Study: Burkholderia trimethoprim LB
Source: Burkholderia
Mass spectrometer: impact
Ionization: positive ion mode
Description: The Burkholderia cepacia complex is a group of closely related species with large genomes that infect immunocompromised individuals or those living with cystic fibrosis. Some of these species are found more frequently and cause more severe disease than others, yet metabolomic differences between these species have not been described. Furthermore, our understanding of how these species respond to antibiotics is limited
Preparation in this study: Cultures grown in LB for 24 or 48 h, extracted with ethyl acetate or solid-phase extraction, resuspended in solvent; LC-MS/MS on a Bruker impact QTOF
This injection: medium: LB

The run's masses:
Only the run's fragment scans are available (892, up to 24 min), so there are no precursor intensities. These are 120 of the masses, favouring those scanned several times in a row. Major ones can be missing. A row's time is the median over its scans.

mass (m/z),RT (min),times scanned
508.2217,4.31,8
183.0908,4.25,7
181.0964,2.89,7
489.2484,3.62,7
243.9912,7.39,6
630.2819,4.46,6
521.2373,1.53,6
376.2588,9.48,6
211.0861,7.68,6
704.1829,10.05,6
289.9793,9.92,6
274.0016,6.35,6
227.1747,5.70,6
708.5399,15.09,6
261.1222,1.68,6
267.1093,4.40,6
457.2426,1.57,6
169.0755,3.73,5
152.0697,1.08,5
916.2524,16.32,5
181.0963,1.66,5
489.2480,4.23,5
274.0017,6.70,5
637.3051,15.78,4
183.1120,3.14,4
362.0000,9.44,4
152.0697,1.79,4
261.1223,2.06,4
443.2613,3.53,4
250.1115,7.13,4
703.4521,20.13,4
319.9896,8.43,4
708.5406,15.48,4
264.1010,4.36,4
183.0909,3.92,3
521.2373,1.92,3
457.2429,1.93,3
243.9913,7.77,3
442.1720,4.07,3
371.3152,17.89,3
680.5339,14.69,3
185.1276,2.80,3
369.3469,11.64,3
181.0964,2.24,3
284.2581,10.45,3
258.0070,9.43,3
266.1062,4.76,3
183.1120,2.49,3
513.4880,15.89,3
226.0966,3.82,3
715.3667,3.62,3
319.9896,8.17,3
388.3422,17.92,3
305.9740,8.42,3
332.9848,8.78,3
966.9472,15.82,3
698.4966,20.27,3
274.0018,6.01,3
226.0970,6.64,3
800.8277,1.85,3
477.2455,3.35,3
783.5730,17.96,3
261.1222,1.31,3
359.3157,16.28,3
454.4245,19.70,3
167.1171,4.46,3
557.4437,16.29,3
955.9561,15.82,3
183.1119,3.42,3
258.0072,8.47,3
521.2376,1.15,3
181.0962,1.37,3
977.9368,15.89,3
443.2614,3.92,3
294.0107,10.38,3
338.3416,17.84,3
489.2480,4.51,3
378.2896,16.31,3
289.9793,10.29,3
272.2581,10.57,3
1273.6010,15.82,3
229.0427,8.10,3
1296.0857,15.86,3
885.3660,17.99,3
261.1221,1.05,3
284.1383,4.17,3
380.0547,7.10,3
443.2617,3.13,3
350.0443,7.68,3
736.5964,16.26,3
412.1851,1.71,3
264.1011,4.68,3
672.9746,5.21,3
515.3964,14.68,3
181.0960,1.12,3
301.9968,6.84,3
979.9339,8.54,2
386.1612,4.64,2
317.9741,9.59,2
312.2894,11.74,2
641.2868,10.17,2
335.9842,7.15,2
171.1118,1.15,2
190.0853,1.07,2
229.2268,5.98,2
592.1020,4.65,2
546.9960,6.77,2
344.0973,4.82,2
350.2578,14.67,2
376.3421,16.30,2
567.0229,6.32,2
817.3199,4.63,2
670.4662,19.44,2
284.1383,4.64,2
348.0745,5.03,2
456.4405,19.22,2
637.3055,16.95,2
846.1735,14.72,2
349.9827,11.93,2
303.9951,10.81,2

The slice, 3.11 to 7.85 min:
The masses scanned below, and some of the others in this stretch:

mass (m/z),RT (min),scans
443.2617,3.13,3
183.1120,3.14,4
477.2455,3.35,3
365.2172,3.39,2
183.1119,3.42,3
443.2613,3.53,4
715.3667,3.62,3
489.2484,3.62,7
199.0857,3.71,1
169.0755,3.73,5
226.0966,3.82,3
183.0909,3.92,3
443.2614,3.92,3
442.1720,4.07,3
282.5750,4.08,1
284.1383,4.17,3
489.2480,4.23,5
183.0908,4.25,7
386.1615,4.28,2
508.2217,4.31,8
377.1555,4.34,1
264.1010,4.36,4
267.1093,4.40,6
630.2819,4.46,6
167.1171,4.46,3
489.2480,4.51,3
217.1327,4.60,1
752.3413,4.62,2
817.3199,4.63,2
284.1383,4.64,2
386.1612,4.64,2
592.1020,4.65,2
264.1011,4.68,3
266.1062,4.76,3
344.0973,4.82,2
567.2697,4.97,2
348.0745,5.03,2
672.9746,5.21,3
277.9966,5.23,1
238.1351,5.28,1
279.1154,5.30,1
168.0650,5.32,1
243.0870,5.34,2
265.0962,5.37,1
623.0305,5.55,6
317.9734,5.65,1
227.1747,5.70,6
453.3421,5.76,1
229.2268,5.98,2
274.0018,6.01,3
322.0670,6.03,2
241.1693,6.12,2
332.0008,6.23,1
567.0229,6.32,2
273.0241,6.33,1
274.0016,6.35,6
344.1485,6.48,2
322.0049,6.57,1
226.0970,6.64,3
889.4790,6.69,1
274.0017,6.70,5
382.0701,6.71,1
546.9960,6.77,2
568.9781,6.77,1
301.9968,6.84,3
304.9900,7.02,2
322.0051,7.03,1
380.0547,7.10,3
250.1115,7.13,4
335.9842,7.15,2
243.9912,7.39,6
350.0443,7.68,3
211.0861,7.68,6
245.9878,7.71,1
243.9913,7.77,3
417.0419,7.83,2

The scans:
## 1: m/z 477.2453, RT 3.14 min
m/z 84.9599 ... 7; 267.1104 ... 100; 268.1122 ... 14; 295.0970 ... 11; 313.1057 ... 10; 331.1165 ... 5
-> Ion formula probably C22H38KN4O5+. This ion alone may not settle the call.

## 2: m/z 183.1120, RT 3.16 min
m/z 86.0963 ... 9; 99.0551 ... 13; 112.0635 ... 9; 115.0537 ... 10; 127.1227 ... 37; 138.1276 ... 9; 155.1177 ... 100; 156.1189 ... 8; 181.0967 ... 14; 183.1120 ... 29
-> Mass differences fit CO to 155.1177. Peaks explained: 155.1177 C8H15N2O+, 127.1227 C7H15N2+. C9H15N2O2+; most likely C9H14N2O2 as [M+H]+. No structure assigned.
Chance of each structure for C9H14N2O2 [M+H]+: Cyclo(dehydroala-Leu), C=C1NC(=O)C(CC(C)C)NC1=O: 25%; Brevibactin B, CC=C1NC(=O)C(C(C)C)NC1=O: 4%; not listed: 71%

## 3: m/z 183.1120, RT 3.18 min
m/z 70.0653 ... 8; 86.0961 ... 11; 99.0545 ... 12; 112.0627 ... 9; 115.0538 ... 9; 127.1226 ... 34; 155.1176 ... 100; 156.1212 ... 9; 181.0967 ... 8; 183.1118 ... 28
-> Mass differences fit CO to 155.1176. Peaks explained: 155.1176 C8H15N2O+, 127.1226 C7H15N2+. C9H15N2O2+; most likely C9H14N2O2 as [M+H]+. No structure assigned.
Chance of each structure for C9H14N2O2 [M+H]+: Cyclo(dehydroala-Leu), C=C1NC(=O)C(CC(C)C)NC1=O: 25%; Brevibactin B, CC=C1NC(=O)C(C(C)C)NC1=O: 4%; not listed: 71%

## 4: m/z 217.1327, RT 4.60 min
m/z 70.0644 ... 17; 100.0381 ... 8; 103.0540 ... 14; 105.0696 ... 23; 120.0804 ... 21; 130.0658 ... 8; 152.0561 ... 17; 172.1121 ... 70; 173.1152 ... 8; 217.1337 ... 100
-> Mass differences fit CH3NO to 172.1121. Peaks explained: 172.1121 C12H14N+, 105.0696 C8H9+. C13H17N2O+; most likely C13H16N2O as [M+H]+. No structure assigned.
Chance of each structure for C13H16N2O [M+H]+: O=C1NC2CCCN2C1Cc1ccccc1 (in silico): 5%; N-[(2S)-1-(2-phenylethenyl)pyrrolidin-2-yl]formamide, O=CNC1CCCN1C=Cc1ccccc1: 4%; OC1=NC(c2ccccc2)CN2CCCC12 (in silico): 3%; not listed: 88%

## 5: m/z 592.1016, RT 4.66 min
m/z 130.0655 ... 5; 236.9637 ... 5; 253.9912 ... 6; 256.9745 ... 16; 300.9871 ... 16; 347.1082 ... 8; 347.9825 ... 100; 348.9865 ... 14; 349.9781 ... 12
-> Reads as inorganic or metal-containing ion.

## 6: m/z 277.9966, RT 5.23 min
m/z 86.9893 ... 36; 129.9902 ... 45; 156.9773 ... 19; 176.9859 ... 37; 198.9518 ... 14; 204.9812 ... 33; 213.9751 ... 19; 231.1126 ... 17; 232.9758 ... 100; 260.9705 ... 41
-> Mass differences fit NH3 to 260.9705, CH3NO to 232.9758. C9H12NO3S3+; most likely C9H11NO3S3 as [M+H]+. No structure assigned.

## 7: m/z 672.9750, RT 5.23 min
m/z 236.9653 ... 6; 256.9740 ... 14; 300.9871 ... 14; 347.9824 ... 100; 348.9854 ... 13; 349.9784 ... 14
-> Reads as inorganic or metal-containing ion.

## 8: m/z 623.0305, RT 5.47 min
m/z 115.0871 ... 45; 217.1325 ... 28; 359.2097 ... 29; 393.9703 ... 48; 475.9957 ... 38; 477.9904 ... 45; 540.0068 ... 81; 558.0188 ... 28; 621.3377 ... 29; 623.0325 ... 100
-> By mass alone: 115.0871 C5H11N2O+. No formula scored well. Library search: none.

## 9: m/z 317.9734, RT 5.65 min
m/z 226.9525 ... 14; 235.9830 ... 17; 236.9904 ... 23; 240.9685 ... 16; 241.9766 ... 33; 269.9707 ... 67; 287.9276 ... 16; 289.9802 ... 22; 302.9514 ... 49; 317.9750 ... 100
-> Reads as inorganic or metal-containing ion.

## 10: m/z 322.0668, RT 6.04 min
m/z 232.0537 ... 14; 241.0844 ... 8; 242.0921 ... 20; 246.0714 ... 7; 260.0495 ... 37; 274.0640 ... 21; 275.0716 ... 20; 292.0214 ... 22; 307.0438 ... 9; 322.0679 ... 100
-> Mass differences fit CH4S to 274.0640. Formula candidates: C14H16N3O2S2+, score 0.55; C16H17ClNO2S+, score 0.10. The first would be C14H15N3O2S2 as [M+H]+. Under C14H16N3O2S2+: fragments: 292.0214 C12H10N3O2S2+, 274.0640 C13H12N3O2S+, 260.0495 C12H10N3O2S+, 242.0921 C13H12N3O2+, 232.0537 C11H10N3OS+. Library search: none.

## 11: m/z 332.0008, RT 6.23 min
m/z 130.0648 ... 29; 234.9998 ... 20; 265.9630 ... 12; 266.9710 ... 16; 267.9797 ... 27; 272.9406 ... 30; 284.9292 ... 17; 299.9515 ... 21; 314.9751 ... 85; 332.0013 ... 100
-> Reads as inorganic or metal-containing ion.

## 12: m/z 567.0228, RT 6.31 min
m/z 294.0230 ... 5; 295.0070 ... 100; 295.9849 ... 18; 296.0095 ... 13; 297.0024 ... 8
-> Formula candidates: C22H15O18+, score 0.15. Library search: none.

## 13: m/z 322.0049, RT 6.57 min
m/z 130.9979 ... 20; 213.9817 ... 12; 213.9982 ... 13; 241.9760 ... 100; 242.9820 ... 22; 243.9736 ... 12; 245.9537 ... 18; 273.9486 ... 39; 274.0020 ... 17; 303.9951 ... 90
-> Mass differences fit H2O to 303.9951, CH4S to 274.0020. Formula candidates: C10H12NO7S2+, score 0.71. The first would be C10H11NO7S2 as [M+H]+. Under C10H12NO7S2+: assigned ions: 303.9951 C10H10NO6S2+, 274.0020 C9H8NO7S+, 245.9537 C7H4NO5S2+, 243.9736 C8H6NO4S2+. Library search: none.

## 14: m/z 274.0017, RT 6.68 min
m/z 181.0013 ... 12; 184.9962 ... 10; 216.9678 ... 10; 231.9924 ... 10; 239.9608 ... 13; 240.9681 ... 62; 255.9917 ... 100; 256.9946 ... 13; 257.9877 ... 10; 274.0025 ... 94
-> Fragments: 255.9917 C10H10NOS3+, 239.9608 C9H6NOS3+, 231.9924 C8H10NOS3+. 7-hydroxy-5,8-bis(methylsulanyl)-4H-1,4-benzothiazin-3-one, C10H11NO2S3, [M+H]+, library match (level 2). SMILES CSc1cc(O)c(SC)c2c1NC(=O)CS2

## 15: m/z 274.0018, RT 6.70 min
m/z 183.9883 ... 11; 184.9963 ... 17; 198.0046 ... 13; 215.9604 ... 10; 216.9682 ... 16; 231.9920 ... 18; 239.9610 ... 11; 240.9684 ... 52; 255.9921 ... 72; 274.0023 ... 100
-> Fragments: 255.9921 C10H10NOS3+, 239.9610 C9H6NOS3+, 231.9920 C8H10NOS3+, 198.0046 C8H8NOS2+. Putatively 7-hydroxy-5,8-bis(methylsulanyl)-4H-1,4-benzothiazin-3-one (C10H11NO2S3, [M+H]+): CSc1cc(O)c(SC)c2c1NC(=O)CS2 A positional isomer or stereoisomer could give the same spectrum.

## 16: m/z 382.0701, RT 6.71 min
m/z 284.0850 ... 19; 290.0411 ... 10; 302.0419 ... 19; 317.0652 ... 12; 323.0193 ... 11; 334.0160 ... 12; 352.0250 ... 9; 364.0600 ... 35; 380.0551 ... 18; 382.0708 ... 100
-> Mass differences fit H2O to 364.0600. Formula candidates: C15H16N3O7S+, score 0.61. The first would be C15H15N3O7S as [M+H]+. Under C15H16N3O7S+: assigned product ions: 364.0600 C15H14N3O6S+, 352.0250 C13H10N3O7S+, 323.0193 C14H11O7S+, 290.0411 C12H8N3O6+, 284.0850 C11H14N3O6+. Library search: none.

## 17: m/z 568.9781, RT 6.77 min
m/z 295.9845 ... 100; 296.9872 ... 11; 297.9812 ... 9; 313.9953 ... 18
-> Elutes with scan 14, and together they fit one molecule, C10H11NO2S3, as [M+H]+ there and [2M+Na]+ here. Without that clue: Reads as inorganic or metal-containing ion.

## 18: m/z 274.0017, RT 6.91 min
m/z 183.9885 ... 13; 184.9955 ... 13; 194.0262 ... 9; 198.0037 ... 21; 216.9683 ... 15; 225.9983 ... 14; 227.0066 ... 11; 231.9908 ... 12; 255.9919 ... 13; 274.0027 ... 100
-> Neutral losses: CH4S (methanethiol) to 225.9983. Level 3: C10H11NO2S3 | [M+H]+ | 7-hydroxy-5,8-bis(methylsulanyl)-4H-1,4-benzothiazin-3-one or isomer | CSc1cc(O)c(SC)c2c1NC(=O)CS2

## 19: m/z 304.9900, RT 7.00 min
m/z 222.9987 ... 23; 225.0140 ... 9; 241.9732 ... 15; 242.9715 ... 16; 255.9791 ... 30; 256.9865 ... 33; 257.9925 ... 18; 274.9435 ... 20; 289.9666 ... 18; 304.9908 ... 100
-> Reads as inorganic or metal-containing ion.

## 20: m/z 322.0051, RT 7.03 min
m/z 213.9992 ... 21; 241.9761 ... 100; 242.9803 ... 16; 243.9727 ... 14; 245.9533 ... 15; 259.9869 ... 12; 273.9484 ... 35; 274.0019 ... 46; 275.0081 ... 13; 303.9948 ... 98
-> Mass differences fit H2O to 303.9948, CH4S to 274.0019. Formula candidates: C10H12NO7S2+, score 0.59. The first would be C10H11NO7S2 as [M+H]+. Under C10H12NO7S2+: assigned product ions: 303.9948 C10H10NO6S2+, 274.0019 C9H8NO7S+, 245.9533 C7H4NO5S2+, 243.9727 C8H6NO4S2+. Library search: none.

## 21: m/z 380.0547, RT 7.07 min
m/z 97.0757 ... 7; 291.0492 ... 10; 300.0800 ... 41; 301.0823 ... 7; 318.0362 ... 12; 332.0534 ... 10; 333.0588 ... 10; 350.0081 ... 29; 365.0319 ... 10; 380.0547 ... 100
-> Probably not a sample metabolite as such: iron adduct ion, FeC16H20O7+.

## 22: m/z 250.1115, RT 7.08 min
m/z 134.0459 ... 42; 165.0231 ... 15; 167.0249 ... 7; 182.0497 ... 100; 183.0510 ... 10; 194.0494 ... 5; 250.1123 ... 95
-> Fragments: 182.0497 C6H8N5S+, 134.0459 C5H4N5+. C11H16N5S+; most likely C11H15N5S as [M+H]+. No structure assigned.
Chance of each structure for C11H15N5S [M+H]+: N-(3-methylbut-2-enyl)-2-methylsulfanyl-7H-purin-6-amine, CSc1nc(NCC=C(C)C)c2[nH]cnc2n1: 34%; not listed: 66%

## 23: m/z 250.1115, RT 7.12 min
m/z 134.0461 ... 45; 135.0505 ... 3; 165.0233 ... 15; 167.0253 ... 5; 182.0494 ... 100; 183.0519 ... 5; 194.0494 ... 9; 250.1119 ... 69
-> Assigned product ions: 194.0494 C7H8N5S+, 182.0494 C6H8N5S+, 165.0233 C6H5N4S+, 134.0461 C5H4N5+. C11H16N5S+; most likely C11H15N5S as [M+H]+. No structure assigned. Likely class: Imidazopyrimidines.
Chance of each structure for C11H15N5S [M+H]+: N-(3-methylbut-2-enyl)-2-methylsulfanyl-7H-purin-6-amine, CSc1nc(NCC=C(C)C)c2[nH]cnc2n1: 34%; not listed: 66%

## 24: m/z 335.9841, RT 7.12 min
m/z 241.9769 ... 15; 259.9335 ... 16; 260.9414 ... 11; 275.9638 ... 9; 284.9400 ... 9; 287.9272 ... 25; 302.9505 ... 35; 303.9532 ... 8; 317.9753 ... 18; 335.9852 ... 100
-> Reads as inorganic or metal-containing ion.

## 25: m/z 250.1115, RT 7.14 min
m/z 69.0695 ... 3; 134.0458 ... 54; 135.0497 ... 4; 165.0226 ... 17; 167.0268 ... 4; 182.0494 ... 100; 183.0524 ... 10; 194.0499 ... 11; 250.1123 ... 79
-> Assigned product ions: 182.0494 C6H8N5S+, 165.0226 C6H5N4S+, 134.0458 C5H4N5+. C11H16N5S+; most likely C11H15N5S as [M+H]+. No structure assigned. Likely class: Imidazopyrimidines.
Chance of each structure for C11H15N5S [M+H]+: N-(3-methylbut-2-enyl)-2-methylsulfanyl-7H-purin-6-amine, CSc1nc(NCC=C(C)C)c2[nH]cnc2n1: 34%; not listed: 66%

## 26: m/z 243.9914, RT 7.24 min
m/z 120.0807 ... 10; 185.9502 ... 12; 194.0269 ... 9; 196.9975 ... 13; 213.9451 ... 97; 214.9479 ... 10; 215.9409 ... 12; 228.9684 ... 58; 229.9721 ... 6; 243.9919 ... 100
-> C9H10NOS3+; most likely C9H9NOS3 as [M+H]+. No structure assigned.
Chance of each structure for C9H9NOS3 [M+H]+: CSc1nc2ccc(O)c(SC)c2s1 (in silico): 8%; CSc1cc(O)c2nc(SC)sc2c1 (in silico): 5%; CSc1nc2c(SC)cc(O)cc2s1 (in silico): 3%; not listed: 84%

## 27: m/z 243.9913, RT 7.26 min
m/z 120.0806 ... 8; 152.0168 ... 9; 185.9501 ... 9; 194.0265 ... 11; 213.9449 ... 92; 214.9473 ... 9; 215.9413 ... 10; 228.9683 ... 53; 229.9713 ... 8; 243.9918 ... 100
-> Fragment formulas: 213.9449 C7H4NOS3+, 152.0168 C7H6NOS+. C9H10NOS3+; most likely C9H9NOS3 as [M+H]+. No structure assigned.
Chance of each structure for C9H9NOS3 [M+H]+: CSc1nc2ccc(O)c(SC)c2s1 (in silico): 8%; CSc1cc(O)c2nc(SC)sc2c1 (in silico): 5%; CSc1nc2c(SC)cc(O)cc2s1 (in silico): 3%; not listed: 84%

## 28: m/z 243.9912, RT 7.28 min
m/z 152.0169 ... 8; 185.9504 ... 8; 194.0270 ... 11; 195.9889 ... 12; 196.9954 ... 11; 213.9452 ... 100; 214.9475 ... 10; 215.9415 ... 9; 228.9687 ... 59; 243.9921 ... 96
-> Assigned product ions: 213.9452 C7H4NOS3+, 195.9889 C8H6NOS2+, 152.0169 C7H6NOS+. C9H10NOS3+; most likely C9H9NOS3 as [M+H]+. No structure assigned.
Chance of each structure for C9H9NOS3 [M+H]+: CSc1nc2ccc(O)c(SC)c2s1 (in silico): 8%; CSc1cc(O)c2nc(SC)sc2c1 (in silico): 5%; CSc1nc2c(SC)cc(O)cc2s1 (in silico): 3%; not listed: 84%

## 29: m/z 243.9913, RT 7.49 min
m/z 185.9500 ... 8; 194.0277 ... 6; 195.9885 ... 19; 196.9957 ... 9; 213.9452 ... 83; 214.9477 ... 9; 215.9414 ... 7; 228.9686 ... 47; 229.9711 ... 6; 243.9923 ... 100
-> C9H10NOS3+; most likely C9H9NOS3 as [M+H]+. No structure assigned.
Chance of each structure for C9H9NOS3 [M+H]+: CSc1nc2ccc(O)c(SC)c2s1 (in silico): 8%; CSc1cc(O)c2nc(SC)sc2c1 (in silico): 5%; CSc1nc2c(SC)cc(O)cc2s1 (in silico): 3%; not listed: 84%

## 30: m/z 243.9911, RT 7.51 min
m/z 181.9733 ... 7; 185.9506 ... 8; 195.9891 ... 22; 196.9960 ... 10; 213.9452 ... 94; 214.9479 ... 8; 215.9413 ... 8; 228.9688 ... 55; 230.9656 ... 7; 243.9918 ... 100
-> Fragments: 213.9452 C7H4NOS3+, 195.9891 C8H6NOS2+, 185.9506 C6H4NS3+, 181.9733 C7H4NOS2+. C9H10NOS3+; most likely C9H9NOS3 as [M+H]+. No structure assigned.
Chance of each structure for C9H9NOS3 [M+H]+: CSc1nc2ccc(O)c(SC)c2s1 (in silico): 8%; CSc1cc(O)c2nc(SC)sc2c1 (in silico): 5%; CSc1nc2c(SC)cc(O)cc2s1 (in silico): 3%; not listed: 84%

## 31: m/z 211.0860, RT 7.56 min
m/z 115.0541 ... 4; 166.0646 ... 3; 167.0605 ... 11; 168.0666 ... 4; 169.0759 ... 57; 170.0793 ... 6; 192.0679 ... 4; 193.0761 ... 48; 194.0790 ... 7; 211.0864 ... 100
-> Assigned product ions: 193.0761 C13H9N2+, 169.0759 C11H9N2+. Level 2: 1-acetyl beta carboline | C13H10N2O | [M+H]+ | CC(=O)c1nccc2c1[nH]c1ccccc12

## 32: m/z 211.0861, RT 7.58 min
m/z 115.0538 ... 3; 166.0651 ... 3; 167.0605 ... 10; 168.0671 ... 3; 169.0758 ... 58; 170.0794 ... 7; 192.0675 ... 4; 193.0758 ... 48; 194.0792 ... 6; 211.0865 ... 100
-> Fragment formulas: 193.0758 C13H9N2+, 169.0758 C11H9N2+, 167.0605 C11H7N2+. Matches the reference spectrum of 1-acetyl beta carboline. Formula C13H10N2O, ion [M+H]+, structure c1cnc(C(C)=O)c2[nH]c3ccccc3c12.

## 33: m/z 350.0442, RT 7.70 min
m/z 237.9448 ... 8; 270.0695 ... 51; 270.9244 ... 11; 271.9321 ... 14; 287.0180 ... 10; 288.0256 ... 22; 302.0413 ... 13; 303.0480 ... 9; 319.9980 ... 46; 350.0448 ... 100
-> Mass differences fit CH4S to 302.0413. Formula candidates: C14H12N3O6S+, score 0.27. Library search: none.

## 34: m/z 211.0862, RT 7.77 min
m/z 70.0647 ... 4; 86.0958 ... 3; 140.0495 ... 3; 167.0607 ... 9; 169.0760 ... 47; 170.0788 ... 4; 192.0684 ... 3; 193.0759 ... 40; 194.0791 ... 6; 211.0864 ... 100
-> Neutral losses: H2O (water) to 193.0759. 1-acetyl beta carboline, C13H10N2O, [M+H]+, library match (level 2). SMILES CC(=O)c1nccc2c1[nH]c1ccccc12 Stereochemistry is not determined.

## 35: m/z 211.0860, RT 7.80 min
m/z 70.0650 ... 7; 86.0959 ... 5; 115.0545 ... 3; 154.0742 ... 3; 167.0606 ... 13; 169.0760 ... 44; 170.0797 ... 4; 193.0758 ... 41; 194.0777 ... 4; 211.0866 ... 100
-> Assigned product ions: 193.0758 C13H9N2+, 169.0760 C11H9N2+. 1-acetyl beta carboline, CC(=O)c1nccc2c1[nH]c1ccccc12; C13H10N2O, [M+H]+. No standard was run. Likely class: Harmala alkaloids.
Chance of each structure for C13H10N2O [M+H]+: 1-acetyl beta carboline, CC(=O)c1nccc2c1[nH]c1ccccc12: 94%; not listed: 6%

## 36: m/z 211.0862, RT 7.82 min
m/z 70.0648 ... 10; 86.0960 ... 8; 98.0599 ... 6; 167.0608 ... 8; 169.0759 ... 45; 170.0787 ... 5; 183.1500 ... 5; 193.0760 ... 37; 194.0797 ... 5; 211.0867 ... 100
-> Assigned ions: 193.0760 C13H9N2+, 169.0759 C11H9N2+, 167.0608 C11H7N2+. 1-acetyl beta carboline, CC(=O)c1nccc2c1[nH]c1ccccc12; C13H10N2O, [M+H]+. No standard was run.
Chance of each structure for C13H10N2O [M+H]+: 1-acetyl beta carboline, CC(=O)c1nccc2c1[nH]c1ccccc12: 93%; not listed: 7%

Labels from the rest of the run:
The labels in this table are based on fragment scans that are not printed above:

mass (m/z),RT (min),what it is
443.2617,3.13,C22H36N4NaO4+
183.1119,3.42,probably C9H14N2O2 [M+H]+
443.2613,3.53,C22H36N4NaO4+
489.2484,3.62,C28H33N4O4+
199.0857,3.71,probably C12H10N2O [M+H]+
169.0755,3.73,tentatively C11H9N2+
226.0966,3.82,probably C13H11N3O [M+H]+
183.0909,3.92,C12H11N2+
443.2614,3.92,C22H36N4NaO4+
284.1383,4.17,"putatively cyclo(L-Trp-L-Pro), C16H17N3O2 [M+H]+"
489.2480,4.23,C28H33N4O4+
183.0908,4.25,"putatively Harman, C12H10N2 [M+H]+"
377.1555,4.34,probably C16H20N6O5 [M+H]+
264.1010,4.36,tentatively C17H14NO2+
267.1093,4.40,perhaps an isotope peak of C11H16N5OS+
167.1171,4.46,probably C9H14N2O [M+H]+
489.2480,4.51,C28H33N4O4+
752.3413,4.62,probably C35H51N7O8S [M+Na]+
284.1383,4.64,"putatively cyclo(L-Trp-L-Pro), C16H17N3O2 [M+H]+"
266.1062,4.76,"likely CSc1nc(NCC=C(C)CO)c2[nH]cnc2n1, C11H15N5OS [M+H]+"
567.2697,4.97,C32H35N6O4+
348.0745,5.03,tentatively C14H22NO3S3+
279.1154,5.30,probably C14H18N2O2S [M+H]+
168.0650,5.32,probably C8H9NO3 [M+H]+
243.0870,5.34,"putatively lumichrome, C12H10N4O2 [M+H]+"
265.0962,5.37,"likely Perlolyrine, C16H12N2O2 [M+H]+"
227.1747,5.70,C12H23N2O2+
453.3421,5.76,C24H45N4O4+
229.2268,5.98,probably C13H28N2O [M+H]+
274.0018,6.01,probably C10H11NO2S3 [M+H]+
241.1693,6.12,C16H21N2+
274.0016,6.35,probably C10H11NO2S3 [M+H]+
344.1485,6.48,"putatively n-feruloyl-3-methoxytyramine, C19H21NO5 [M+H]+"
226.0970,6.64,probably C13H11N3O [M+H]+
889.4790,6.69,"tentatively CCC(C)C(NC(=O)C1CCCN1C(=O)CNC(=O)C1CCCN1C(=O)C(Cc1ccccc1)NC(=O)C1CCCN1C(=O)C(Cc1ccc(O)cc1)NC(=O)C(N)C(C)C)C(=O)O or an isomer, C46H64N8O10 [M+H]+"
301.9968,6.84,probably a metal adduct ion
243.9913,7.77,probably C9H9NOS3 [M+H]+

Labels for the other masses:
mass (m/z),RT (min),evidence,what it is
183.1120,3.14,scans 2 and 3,probably C9H14N2O2 [M+H]+
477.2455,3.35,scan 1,tentatively C22H38KN4O5+
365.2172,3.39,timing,probably [2M+H]+ of the molecule that gives 183.1119 (C9H14N2O2)
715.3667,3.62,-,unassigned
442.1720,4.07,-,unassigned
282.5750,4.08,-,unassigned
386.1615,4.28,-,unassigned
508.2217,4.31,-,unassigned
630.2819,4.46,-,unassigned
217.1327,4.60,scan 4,probably C13H16N2O [M+H]+
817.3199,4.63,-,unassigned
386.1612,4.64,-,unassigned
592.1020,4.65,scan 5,probably an inorganic or metal-containing ion
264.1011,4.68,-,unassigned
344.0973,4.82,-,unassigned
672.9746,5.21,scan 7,probably an inorganic or metal-containing ion
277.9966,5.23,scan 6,probably C9H11NO3S3 [M+H]+
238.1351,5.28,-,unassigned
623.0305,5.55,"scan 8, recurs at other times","unassigned (perhaps background, or a peak's tail)"
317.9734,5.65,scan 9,probably an inorganic or metal-containing ion
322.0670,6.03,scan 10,unassigned
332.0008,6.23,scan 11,probably an inorganic or metal-containing ion
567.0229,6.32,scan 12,unassigned
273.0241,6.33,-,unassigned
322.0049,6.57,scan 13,unassigned
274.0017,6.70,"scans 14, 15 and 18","putatively 7-hydroxy-5,8-bis(methylsulanyl)-4H-1,4-benzothiazin-3-one, C10H11NO2S3 [M+H]+"
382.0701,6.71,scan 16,unassigned
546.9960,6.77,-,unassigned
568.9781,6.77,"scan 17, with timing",probably [2M+Na]+ of the molecule that gives 274.0017 (C10H11NO2S3)
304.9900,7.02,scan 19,probably an inorganic or metal-containing ion
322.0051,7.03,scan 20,unassigned
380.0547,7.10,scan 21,probably an iron adduct ion
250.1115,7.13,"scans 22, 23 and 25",probably C11H15N5S [M+H]+
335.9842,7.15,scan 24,probably an inorganic or metal-containing ion
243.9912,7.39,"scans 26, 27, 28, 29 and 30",probably C9H9NOS3 [M+H]+
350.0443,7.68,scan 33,unassigned
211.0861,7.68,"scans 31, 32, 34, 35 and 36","putatively 1-acetyl beta carboline, C13H10N2O [M+H]+"
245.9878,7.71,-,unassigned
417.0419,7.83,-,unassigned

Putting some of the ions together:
- At 3.42 min, 2 masses probably come from one molecule, C9H14N2O2: 183.1119 [M+H]+ and 365.2172 [2M+H]+.
- At 6.70 min, 2 masses probably come from one molecule, putatively 7-hydroxy-5,8-bis(methylsulanyl)-4H-1,4-benzothiazin-3-one (C10H11NO2S3): 274.0017 [M+H]+ and 568.9781 [2M+Na]+.